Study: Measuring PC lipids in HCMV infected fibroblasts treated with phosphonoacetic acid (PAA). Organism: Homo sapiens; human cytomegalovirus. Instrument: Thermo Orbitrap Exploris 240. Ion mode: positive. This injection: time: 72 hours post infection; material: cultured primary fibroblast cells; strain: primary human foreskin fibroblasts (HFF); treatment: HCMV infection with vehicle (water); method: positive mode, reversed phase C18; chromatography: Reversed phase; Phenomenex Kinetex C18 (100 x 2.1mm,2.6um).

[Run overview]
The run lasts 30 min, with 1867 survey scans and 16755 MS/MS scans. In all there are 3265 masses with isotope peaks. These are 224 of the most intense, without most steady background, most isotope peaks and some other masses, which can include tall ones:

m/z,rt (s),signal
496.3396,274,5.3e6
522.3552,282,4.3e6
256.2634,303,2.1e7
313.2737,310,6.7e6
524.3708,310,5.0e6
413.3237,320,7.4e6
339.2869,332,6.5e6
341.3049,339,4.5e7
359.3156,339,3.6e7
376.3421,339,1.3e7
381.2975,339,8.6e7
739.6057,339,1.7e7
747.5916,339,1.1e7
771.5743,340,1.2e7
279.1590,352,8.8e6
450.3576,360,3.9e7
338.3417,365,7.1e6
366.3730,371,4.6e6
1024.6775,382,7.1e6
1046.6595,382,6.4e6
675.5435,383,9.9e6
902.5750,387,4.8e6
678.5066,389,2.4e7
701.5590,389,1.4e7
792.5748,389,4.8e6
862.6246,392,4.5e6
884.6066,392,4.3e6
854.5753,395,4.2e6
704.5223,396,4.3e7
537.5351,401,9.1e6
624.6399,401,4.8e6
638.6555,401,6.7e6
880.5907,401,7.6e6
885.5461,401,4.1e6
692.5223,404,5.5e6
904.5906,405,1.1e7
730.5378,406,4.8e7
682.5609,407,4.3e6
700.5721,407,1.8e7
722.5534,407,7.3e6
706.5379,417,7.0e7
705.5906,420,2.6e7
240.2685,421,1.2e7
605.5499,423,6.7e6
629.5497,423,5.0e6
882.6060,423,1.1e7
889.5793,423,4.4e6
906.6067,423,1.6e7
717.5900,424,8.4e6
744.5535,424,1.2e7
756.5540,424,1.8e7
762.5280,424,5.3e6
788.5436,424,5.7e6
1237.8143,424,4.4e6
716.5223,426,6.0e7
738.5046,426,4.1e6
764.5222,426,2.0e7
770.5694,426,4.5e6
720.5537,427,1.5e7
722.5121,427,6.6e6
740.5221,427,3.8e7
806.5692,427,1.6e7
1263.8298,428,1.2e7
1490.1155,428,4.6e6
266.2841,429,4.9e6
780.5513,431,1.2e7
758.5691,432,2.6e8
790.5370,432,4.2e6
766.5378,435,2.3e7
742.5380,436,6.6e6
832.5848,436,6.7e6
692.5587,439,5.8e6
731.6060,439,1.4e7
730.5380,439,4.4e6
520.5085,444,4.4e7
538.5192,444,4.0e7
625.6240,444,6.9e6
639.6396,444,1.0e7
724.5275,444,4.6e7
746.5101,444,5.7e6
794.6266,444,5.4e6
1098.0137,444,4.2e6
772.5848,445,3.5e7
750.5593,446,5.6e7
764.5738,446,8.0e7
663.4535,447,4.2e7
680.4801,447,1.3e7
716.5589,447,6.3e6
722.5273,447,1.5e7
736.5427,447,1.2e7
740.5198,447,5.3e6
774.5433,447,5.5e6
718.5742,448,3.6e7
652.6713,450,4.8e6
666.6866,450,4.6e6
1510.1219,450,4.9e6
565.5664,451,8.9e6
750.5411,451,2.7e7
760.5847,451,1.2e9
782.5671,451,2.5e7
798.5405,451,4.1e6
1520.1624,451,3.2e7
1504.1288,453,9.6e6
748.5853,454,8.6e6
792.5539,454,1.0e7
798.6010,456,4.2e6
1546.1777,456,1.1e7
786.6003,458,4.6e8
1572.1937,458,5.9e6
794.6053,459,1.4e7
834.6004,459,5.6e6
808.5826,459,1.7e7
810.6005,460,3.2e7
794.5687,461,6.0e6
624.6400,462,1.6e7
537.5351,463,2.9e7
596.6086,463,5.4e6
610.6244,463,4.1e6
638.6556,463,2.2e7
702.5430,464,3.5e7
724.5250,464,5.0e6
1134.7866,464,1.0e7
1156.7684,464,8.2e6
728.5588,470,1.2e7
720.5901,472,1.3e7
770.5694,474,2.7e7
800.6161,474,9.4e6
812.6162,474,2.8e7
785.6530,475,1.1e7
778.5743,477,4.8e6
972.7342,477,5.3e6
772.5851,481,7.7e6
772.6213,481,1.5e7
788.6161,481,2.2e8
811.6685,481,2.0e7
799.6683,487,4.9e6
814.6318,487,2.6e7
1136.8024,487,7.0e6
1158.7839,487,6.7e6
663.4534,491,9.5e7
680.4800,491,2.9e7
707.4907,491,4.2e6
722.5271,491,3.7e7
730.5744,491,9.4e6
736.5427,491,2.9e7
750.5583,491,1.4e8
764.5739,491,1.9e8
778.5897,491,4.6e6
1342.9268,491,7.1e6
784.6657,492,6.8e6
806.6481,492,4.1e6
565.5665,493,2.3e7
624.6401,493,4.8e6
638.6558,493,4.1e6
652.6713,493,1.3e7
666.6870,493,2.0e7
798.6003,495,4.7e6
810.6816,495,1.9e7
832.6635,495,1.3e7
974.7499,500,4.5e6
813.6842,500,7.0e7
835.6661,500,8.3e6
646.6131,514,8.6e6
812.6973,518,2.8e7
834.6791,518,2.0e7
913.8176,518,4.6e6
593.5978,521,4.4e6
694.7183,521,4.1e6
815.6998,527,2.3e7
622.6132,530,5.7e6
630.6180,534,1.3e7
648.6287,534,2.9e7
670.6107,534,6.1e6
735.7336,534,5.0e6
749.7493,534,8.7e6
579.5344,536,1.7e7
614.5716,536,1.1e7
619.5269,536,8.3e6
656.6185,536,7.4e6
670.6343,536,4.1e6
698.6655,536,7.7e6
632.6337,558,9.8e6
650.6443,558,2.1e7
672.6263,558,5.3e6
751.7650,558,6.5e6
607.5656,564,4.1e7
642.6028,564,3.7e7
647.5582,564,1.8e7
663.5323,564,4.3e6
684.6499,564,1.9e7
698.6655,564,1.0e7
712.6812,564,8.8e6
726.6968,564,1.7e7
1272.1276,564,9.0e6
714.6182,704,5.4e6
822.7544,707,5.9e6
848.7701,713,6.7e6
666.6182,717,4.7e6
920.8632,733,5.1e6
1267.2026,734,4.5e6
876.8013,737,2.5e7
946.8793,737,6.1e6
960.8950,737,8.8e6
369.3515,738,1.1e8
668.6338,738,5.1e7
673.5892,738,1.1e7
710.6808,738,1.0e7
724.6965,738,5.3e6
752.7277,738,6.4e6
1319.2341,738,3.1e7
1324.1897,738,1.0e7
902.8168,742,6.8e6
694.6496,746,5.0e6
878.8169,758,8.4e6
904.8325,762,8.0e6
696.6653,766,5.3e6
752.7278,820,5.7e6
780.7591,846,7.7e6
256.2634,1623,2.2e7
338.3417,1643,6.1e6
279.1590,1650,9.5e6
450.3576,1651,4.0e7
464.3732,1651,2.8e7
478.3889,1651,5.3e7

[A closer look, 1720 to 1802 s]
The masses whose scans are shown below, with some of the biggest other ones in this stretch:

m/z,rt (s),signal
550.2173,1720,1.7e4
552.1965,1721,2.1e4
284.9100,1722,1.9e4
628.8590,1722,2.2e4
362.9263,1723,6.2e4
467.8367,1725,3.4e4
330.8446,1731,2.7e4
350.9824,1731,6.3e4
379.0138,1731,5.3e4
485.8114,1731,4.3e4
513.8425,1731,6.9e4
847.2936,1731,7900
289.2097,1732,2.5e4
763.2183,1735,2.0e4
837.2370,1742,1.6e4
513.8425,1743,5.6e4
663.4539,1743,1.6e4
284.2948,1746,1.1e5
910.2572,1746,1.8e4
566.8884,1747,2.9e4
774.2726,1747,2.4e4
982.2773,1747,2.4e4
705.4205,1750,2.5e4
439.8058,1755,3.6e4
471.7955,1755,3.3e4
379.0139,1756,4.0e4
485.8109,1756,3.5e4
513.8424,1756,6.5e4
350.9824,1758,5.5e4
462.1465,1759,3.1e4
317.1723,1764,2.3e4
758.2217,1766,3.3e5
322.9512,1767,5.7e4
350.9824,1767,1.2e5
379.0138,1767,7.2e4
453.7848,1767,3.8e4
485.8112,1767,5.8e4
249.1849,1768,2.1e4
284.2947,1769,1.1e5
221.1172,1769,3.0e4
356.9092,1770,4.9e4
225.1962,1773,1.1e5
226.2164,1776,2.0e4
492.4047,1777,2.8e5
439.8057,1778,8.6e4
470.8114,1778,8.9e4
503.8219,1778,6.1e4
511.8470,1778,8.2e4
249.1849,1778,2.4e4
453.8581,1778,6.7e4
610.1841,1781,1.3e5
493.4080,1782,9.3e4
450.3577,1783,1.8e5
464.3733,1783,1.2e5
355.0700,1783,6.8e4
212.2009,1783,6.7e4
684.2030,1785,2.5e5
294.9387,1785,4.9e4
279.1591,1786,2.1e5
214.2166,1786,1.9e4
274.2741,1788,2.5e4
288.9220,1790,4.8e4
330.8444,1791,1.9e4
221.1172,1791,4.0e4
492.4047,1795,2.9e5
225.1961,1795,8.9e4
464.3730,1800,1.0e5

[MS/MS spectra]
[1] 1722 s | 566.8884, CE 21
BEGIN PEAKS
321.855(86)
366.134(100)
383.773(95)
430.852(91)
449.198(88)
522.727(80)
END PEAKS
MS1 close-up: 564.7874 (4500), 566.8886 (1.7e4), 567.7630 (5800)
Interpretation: Reads as salt cluster ion. Estimated probability 0.65.

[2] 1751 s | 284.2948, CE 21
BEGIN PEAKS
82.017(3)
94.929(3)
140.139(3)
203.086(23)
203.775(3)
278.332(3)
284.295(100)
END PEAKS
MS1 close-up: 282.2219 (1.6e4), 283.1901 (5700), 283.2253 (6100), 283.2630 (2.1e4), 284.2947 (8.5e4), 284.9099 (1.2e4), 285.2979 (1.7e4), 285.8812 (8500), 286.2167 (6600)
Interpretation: Tentative composition C18H38NO+.

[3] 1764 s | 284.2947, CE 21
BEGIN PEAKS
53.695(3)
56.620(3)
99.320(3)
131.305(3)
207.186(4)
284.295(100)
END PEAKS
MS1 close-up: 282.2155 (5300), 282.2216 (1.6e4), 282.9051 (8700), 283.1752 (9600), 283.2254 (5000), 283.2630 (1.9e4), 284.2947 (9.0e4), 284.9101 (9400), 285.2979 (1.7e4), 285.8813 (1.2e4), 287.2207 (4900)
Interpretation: Tentative composition C18H38NO+. This scan alone may not settle the call.

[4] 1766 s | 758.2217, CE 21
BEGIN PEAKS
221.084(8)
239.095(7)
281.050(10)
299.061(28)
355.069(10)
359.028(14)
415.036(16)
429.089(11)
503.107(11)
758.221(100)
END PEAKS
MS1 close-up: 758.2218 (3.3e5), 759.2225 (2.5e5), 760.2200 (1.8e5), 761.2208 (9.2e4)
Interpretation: Formula: undetermined. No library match.

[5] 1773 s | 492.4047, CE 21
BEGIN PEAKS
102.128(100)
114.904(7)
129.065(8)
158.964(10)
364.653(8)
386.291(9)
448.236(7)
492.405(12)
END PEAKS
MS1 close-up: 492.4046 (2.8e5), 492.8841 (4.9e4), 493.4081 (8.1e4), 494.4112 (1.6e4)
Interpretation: [M+H]+ of C30H53NO4; a weak lead is CCCCCCNC(=O)CCC(C)C1CCC2C3C(O)CC4CC(O)CCC4(C)C3CC(O)C12C or something close to it. This scan alone may not settle the call. Estimated probability 0.67.
Structure candidates for C30H53NO4 [M+H]+, most likely first: CCCCCCNC(=O)CCC(C)C1CCC2C3C(O)CC4CC(O)CCC4(C)C3CC(O)C12C 0.36; CCCCCCNC(=O)CCC(C)C1CCC2C3C(O)C(O)C4CC(O)CCC4(C)C3CCC12C (in silico) 0.05; not listed 0.59
Peaks: 492.405 precursor; 102.128 C6H16N+

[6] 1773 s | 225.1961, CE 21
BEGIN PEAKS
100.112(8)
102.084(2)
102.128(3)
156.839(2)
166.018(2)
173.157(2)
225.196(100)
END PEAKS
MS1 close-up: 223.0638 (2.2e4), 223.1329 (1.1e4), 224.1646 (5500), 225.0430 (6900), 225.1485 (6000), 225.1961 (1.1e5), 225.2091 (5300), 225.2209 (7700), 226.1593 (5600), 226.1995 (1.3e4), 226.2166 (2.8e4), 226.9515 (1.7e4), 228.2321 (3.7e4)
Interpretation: [M+H]+ of C13H24N2O; best candidate, uncertain: Dicyclohexylurea, O=C(NC1CCCCC1)NC1CCCCC1. Estimated probability 0.53.
Structure candidates for C13H24N2O [M+H]+, most likely first: Dicyclohexylurea, O=C(NC1CCCCC1)NC1CCCCC1 0.53; not listed 0.47
Peaks: 225.196 precursor; 102.128 C6H16N+; 100.112 C6H14N+

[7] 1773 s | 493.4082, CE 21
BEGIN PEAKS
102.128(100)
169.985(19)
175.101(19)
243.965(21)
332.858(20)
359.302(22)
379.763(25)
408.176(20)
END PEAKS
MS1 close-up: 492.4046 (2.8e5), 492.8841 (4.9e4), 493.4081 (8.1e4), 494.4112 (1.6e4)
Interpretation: Tentative composition C30H54NO4+. What was isolated is the M+1 isotope of that ion.

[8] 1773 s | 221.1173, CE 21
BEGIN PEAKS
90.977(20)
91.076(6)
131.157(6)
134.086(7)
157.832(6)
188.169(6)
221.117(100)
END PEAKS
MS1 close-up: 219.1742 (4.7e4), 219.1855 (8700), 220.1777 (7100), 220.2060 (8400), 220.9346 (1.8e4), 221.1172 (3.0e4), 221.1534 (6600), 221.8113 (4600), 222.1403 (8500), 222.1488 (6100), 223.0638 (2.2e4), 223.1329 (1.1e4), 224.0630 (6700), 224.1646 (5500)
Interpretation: Tentative composition C13H17O3+. Possibly formed in the source.

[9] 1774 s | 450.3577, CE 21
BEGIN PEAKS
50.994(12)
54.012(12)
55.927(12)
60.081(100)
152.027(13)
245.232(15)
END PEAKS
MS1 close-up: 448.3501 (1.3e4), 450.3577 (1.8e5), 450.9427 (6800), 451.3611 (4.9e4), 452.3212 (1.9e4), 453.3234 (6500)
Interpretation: Tentative composition C27H48NO4+. Estimated probability 0.51.
Peaks: 60.081 C3H10N+

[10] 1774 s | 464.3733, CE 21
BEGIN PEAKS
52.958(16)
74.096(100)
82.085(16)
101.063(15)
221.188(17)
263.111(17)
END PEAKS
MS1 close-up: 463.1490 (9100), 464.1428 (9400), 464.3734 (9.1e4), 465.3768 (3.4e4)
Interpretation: Tentative composition C28H50NO4+. This scan alone may not settle the call. Estimated probability 0.72.
Peaks: 74.096 C4H12N+

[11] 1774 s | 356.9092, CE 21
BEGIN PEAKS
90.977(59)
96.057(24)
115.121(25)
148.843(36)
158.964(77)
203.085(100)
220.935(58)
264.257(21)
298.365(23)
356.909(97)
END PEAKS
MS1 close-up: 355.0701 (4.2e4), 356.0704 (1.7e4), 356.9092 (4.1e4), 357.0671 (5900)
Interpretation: Reads as inorganic or metal-containing ion. Estimated probability 0.80.

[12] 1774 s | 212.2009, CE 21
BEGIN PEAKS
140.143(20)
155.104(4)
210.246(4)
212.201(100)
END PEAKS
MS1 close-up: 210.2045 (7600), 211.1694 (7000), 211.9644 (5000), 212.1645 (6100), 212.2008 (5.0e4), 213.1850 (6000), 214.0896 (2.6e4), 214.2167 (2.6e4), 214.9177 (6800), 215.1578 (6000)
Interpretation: Likely formula C13H25NO ([M+H]+, ion C13H26NO+). Estimated probability 0.82.
Peaks: 212.201 precursor; 140.143 C9H18N+ (loss of C4H8O)

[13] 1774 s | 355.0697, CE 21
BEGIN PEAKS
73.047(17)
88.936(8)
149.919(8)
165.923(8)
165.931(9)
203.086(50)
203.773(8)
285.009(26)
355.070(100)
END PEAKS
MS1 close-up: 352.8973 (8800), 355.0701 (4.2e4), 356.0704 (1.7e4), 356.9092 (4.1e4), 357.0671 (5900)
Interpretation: Reads as siloxane background ion. Estimated probability 0.95.

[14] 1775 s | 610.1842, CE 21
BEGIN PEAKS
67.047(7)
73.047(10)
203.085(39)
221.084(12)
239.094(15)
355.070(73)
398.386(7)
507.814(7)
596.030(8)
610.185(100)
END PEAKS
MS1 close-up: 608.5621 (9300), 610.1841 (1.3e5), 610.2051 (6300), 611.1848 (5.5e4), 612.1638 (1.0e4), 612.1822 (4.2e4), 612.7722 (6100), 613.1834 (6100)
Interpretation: Reads as siloxane background ion. This scan alone may not settle the call. Estimated probability 0.93.

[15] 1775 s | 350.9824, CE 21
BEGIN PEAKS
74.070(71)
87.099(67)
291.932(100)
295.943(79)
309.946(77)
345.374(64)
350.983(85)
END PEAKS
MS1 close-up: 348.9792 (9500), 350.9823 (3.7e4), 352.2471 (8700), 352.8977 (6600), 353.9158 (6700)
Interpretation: Reads as inorganic or metal-containing ion. This scan alone may not settle the call. Estimated probability 0.78.

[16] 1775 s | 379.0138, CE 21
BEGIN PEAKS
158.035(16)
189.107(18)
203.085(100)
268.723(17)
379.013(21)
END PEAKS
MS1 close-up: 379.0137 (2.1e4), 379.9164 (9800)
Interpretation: Reads as inorganic or metal-containing ion. This scan alone may not settle the call. Estimated probability 0.78.

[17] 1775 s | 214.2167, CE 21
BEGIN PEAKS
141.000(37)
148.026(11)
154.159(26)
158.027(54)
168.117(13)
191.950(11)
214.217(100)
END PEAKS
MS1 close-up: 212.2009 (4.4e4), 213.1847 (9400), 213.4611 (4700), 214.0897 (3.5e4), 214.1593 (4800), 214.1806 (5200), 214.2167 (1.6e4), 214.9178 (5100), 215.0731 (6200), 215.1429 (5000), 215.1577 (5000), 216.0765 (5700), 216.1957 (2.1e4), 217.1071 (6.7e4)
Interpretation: Tentative composition C13H28NO+. The spectrum may be mixed.

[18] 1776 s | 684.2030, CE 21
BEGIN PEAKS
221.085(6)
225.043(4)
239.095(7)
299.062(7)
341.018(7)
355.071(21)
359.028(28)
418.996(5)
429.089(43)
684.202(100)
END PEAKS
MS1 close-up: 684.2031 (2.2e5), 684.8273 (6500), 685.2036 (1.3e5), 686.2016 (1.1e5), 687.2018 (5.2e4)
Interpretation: Reads as siloxane background ion. Estimated probability 0.95.

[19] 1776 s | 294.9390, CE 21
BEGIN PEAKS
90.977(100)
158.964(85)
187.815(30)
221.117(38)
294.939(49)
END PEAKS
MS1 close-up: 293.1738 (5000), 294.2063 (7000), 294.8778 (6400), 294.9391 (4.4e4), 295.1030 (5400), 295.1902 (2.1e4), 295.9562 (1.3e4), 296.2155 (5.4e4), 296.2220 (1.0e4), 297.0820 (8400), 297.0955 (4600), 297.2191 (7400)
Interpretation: Reads as salt cluster ion. Estimated probability 0.80.

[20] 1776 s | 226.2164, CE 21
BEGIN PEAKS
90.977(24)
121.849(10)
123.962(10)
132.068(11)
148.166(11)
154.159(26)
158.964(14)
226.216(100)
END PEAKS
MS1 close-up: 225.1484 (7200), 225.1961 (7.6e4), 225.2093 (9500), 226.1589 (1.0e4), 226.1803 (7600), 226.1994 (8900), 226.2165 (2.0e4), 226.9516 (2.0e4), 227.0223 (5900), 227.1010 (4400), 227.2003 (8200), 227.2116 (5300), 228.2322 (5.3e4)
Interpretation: Tentative composition C14H28NO+. This scan alone may not settle the call. The spectrum may be mixed.

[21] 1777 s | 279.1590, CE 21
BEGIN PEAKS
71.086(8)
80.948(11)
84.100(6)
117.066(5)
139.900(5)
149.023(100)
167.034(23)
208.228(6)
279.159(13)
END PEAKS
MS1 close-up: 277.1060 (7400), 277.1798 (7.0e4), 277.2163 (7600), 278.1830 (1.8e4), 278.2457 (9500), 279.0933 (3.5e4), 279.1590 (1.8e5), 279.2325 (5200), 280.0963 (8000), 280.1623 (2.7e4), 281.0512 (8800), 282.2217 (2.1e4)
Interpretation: [M+H]+ of C16H22O4; best candidate, uncertain: MEHP, CCCCC(CC)COC(=O)c1ccccc1C(=O)O. Estimated probability 0.65. Class: Benzene and substituted derivatives.
Structure candidates for C16H22O4 [M+H]+, most likely first: MEHP, CCCCC(CC)COC(=O)c1ccccc1C(=O)O 0.65; Octyl hydrogen phthalate, CCCCCCCCOC(=O)c1ccccc1C(=O)O 0.04; not listed 0.31
Peaks: 279.159 precursor; 167.034 C8H7O4+; 149.023 C8H5O3+; 71.086 C5H11+

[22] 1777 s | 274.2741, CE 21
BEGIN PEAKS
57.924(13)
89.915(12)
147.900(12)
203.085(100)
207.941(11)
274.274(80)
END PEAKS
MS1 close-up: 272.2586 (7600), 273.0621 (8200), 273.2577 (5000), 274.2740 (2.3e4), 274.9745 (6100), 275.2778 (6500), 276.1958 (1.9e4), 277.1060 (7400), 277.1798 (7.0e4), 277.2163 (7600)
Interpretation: Tentative composition C16H36NO2+. Much of the strong signal is not assigned to this ion.

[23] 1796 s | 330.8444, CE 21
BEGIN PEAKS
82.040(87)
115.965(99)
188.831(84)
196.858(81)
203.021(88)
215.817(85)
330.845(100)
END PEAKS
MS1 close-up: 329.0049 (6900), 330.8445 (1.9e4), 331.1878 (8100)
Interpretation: Reads as inorganic or metal-containing ion. Estimated probability 0.65.

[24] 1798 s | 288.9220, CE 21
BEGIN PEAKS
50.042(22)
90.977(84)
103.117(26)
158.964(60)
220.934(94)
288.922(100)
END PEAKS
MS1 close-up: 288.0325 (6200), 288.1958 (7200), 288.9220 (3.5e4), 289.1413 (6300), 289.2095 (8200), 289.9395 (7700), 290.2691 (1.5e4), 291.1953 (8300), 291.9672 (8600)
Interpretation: Reads as inorganic or metal-containing ion. This scan alone may not settle the call. Estimated probability 0.78.

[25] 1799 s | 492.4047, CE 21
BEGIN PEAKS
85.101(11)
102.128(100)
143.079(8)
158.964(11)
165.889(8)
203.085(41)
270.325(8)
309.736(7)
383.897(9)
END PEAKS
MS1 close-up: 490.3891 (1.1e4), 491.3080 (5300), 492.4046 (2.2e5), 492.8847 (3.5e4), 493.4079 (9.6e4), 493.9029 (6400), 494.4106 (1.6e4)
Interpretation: [M+H]+ of C30H53NO4; a weak lead is CCCCCCNC(=O)CCC(C)C1CCC2C3C(O)CC4CC(O)CCC4(C)C3CC(O)C12C or something close to it. Estimated probability 0.70.
Structure candidates for C30H53NO4 [M+H]+, most likely first: CCCCCCNC(=O)CCC(C)C1CCC2C3C(O)CC4CC(O)CCC4(C)C3CC(O)C12C 0.24; CCCCCCNC(=O)CCC(C)C1CCC2C3C(O)C(O)C4CC(O)CCC4(C)C3CCC12C (in silico) 0.07; not listed 0.69
Peaks: 102.128 C6H16N+; 85.101 C6H13+

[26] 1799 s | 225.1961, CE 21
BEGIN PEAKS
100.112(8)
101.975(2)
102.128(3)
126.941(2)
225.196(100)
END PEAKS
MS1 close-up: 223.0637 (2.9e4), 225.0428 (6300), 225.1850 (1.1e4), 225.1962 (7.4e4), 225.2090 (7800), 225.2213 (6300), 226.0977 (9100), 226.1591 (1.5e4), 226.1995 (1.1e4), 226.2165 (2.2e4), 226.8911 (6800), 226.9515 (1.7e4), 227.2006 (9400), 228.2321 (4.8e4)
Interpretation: Likely formula C13H24N2O ([M+H]+, ion C13H25N2O+). Estimated probability 0.71.
Structure candidates for C13H24N2O [M+H]+, most likely first: Dicyclohexylurea, O=C(NC1CCCCC1)NC1CCCCC1 0.36; not listed 0.64
Peaks: 225.196 precursor; 102.128 C6H16N+; 100.112 C6H14N+

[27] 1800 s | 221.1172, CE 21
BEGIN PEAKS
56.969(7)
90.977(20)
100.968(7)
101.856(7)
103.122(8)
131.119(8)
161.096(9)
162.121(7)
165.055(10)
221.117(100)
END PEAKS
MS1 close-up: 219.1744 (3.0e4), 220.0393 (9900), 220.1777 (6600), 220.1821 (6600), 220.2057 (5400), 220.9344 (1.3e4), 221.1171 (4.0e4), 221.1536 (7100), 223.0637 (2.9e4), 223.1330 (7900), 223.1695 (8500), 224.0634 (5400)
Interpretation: Tentative composition C13H17O3+. This scan alone may not settle the call.

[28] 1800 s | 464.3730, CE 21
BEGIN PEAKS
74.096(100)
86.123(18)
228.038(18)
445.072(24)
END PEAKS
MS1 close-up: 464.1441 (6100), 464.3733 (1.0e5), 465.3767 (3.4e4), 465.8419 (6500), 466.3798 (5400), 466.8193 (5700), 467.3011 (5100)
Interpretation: Tentative composition C28H50NO4+. This scan alone may not settle the call. Estimated probability 0.82.
Peaks: 74.096 C4H12N+

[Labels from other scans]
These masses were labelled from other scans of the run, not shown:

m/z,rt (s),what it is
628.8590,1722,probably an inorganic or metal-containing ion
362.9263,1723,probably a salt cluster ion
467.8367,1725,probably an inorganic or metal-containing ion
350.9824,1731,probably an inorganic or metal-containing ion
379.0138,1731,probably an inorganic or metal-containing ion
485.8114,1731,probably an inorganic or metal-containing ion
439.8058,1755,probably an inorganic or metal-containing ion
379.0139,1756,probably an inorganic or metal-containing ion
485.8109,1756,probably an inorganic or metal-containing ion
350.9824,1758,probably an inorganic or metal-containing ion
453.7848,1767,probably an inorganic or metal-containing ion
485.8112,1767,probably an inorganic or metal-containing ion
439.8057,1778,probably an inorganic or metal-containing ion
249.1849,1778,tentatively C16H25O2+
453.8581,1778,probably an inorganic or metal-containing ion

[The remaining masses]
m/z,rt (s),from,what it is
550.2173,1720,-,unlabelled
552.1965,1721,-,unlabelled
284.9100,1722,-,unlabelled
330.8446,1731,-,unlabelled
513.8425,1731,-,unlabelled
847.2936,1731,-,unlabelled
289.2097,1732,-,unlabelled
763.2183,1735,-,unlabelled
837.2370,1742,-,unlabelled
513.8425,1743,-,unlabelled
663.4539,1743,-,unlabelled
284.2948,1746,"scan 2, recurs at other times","tentatively C18H38NO+ (perhaps background, or a peak's tail)"
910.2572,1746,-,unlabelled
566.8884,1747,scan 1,probably a salt cluster ion
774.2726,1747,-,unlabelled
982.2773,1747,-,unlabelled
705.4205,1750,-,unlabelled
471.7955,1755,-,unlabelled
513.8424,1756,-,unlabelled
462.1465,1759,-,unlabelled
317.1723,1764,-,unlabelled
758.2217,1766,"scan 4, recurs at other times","unlabelled (perhaps background, or a peak's tail)"
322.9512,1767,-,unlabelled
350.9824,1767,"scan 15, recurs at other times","probably an inorganic or metal-containing ion (perhaps background, or a peak's tail)"
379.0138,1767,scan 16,probably an inorganic or metal-containing ion
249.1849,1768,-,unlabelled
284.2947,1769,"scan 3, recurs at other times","tentatively C18H38NO+ (perhaps background, or a peak's tail)"
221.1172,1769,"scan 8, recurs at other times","tentatively C13H17O3+ (perhaps background, or a peak's tail)"
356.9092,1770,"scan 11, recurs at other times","probably an inorganic or metal-containing ion (perhaps background, or a peak's tail)"
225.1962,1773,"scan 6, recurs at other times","tentatively Dicyclohexylurea, C13H24N2O [M+H]+, usually a lab contaminant (perhaps background, or a peak's tail)"
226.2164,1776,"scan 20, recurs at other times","tentatively C14H28NO+ (the spectrum may be mixed) (perhaps background, or a peak's tail)"
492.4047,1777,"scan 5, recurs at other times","tentatively CCCCCCNC(=O)CCC(C)C1CCC2C3C(O)CC4CC(O)CCC4(C)C3CC(O)C12C or an isomer, C30H53NO4 [M+H]+ (perhaps background, or a peak's tail)"
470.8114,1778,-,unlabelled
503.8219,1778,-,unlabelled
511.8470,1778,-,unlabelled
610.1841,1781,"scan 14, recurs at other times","probably a siloxane background ion (perhaps background, or a peak's tail)"
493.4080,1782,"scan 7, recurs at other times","perhaps an isotope peak of C30H54NO4+ (perhaps background, or a peak's tail)"
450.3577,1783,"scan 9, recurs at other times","tentatively C27H48NO4+ (perhaps background, or a peak's tail)"
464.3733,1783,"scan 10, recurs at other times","tentatively C28H50NO4+ (perhaps background, or a peak's tail)"
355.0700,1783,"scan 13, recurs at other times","probably a siloxane background ion (perhaps background, or a peak's tail)"
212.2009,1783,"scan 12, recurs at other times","probably C13H25NO [M+H]+ (perhaps background, or a peak's tail)"
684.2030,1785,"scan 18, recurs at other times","probably a siloxane background ion (perhaps background, or a peak's tail)"
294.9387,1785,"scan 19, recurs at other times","probably a salt cluster ion (perhaps background, or a peak's tail)"
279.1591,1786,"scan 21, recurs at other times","tentatively MEHP, C16H22O4 [M+H]+, usually a lab contaminant (perhaps background, or a peak's tail)"
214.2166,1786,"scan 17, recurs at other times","tentatively C13H28NO+ (the spectrum may be mixed) (perhaps background, or a peak's tail)"
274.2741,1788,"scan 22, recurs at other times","tentatively C16H36NO2+ (the spectrum may be mixed) (perhaps background, or a peak's tail)"
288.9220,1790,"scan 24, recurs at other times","probably an inorganic or metal-containing ion (perhaps background, or a peak's tail)"
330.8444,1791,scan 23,probably an inorganic or metal-containing ion
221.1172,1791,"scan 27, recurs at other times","tentatively C13H17O3+ (perhaps background, or a peak's tail)"
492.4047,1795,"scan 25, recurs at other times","tentatively CCCCCCNC(=O)CCC(C)C1CCC2C3C(O)CC4CC(O)CCC4(C)C3CC(O)C12C or an isomer, C30H53NO4 [M+H]+ (perhaps background, or a peak's tail)"
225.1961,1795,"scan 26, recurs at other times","probably C13H24N2O [M+H]+ (perhaps background, or a peak's tail)"
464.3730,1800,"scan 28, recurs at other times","tentatively C28H50NO4+ (perhaps background, or a peak's tail)"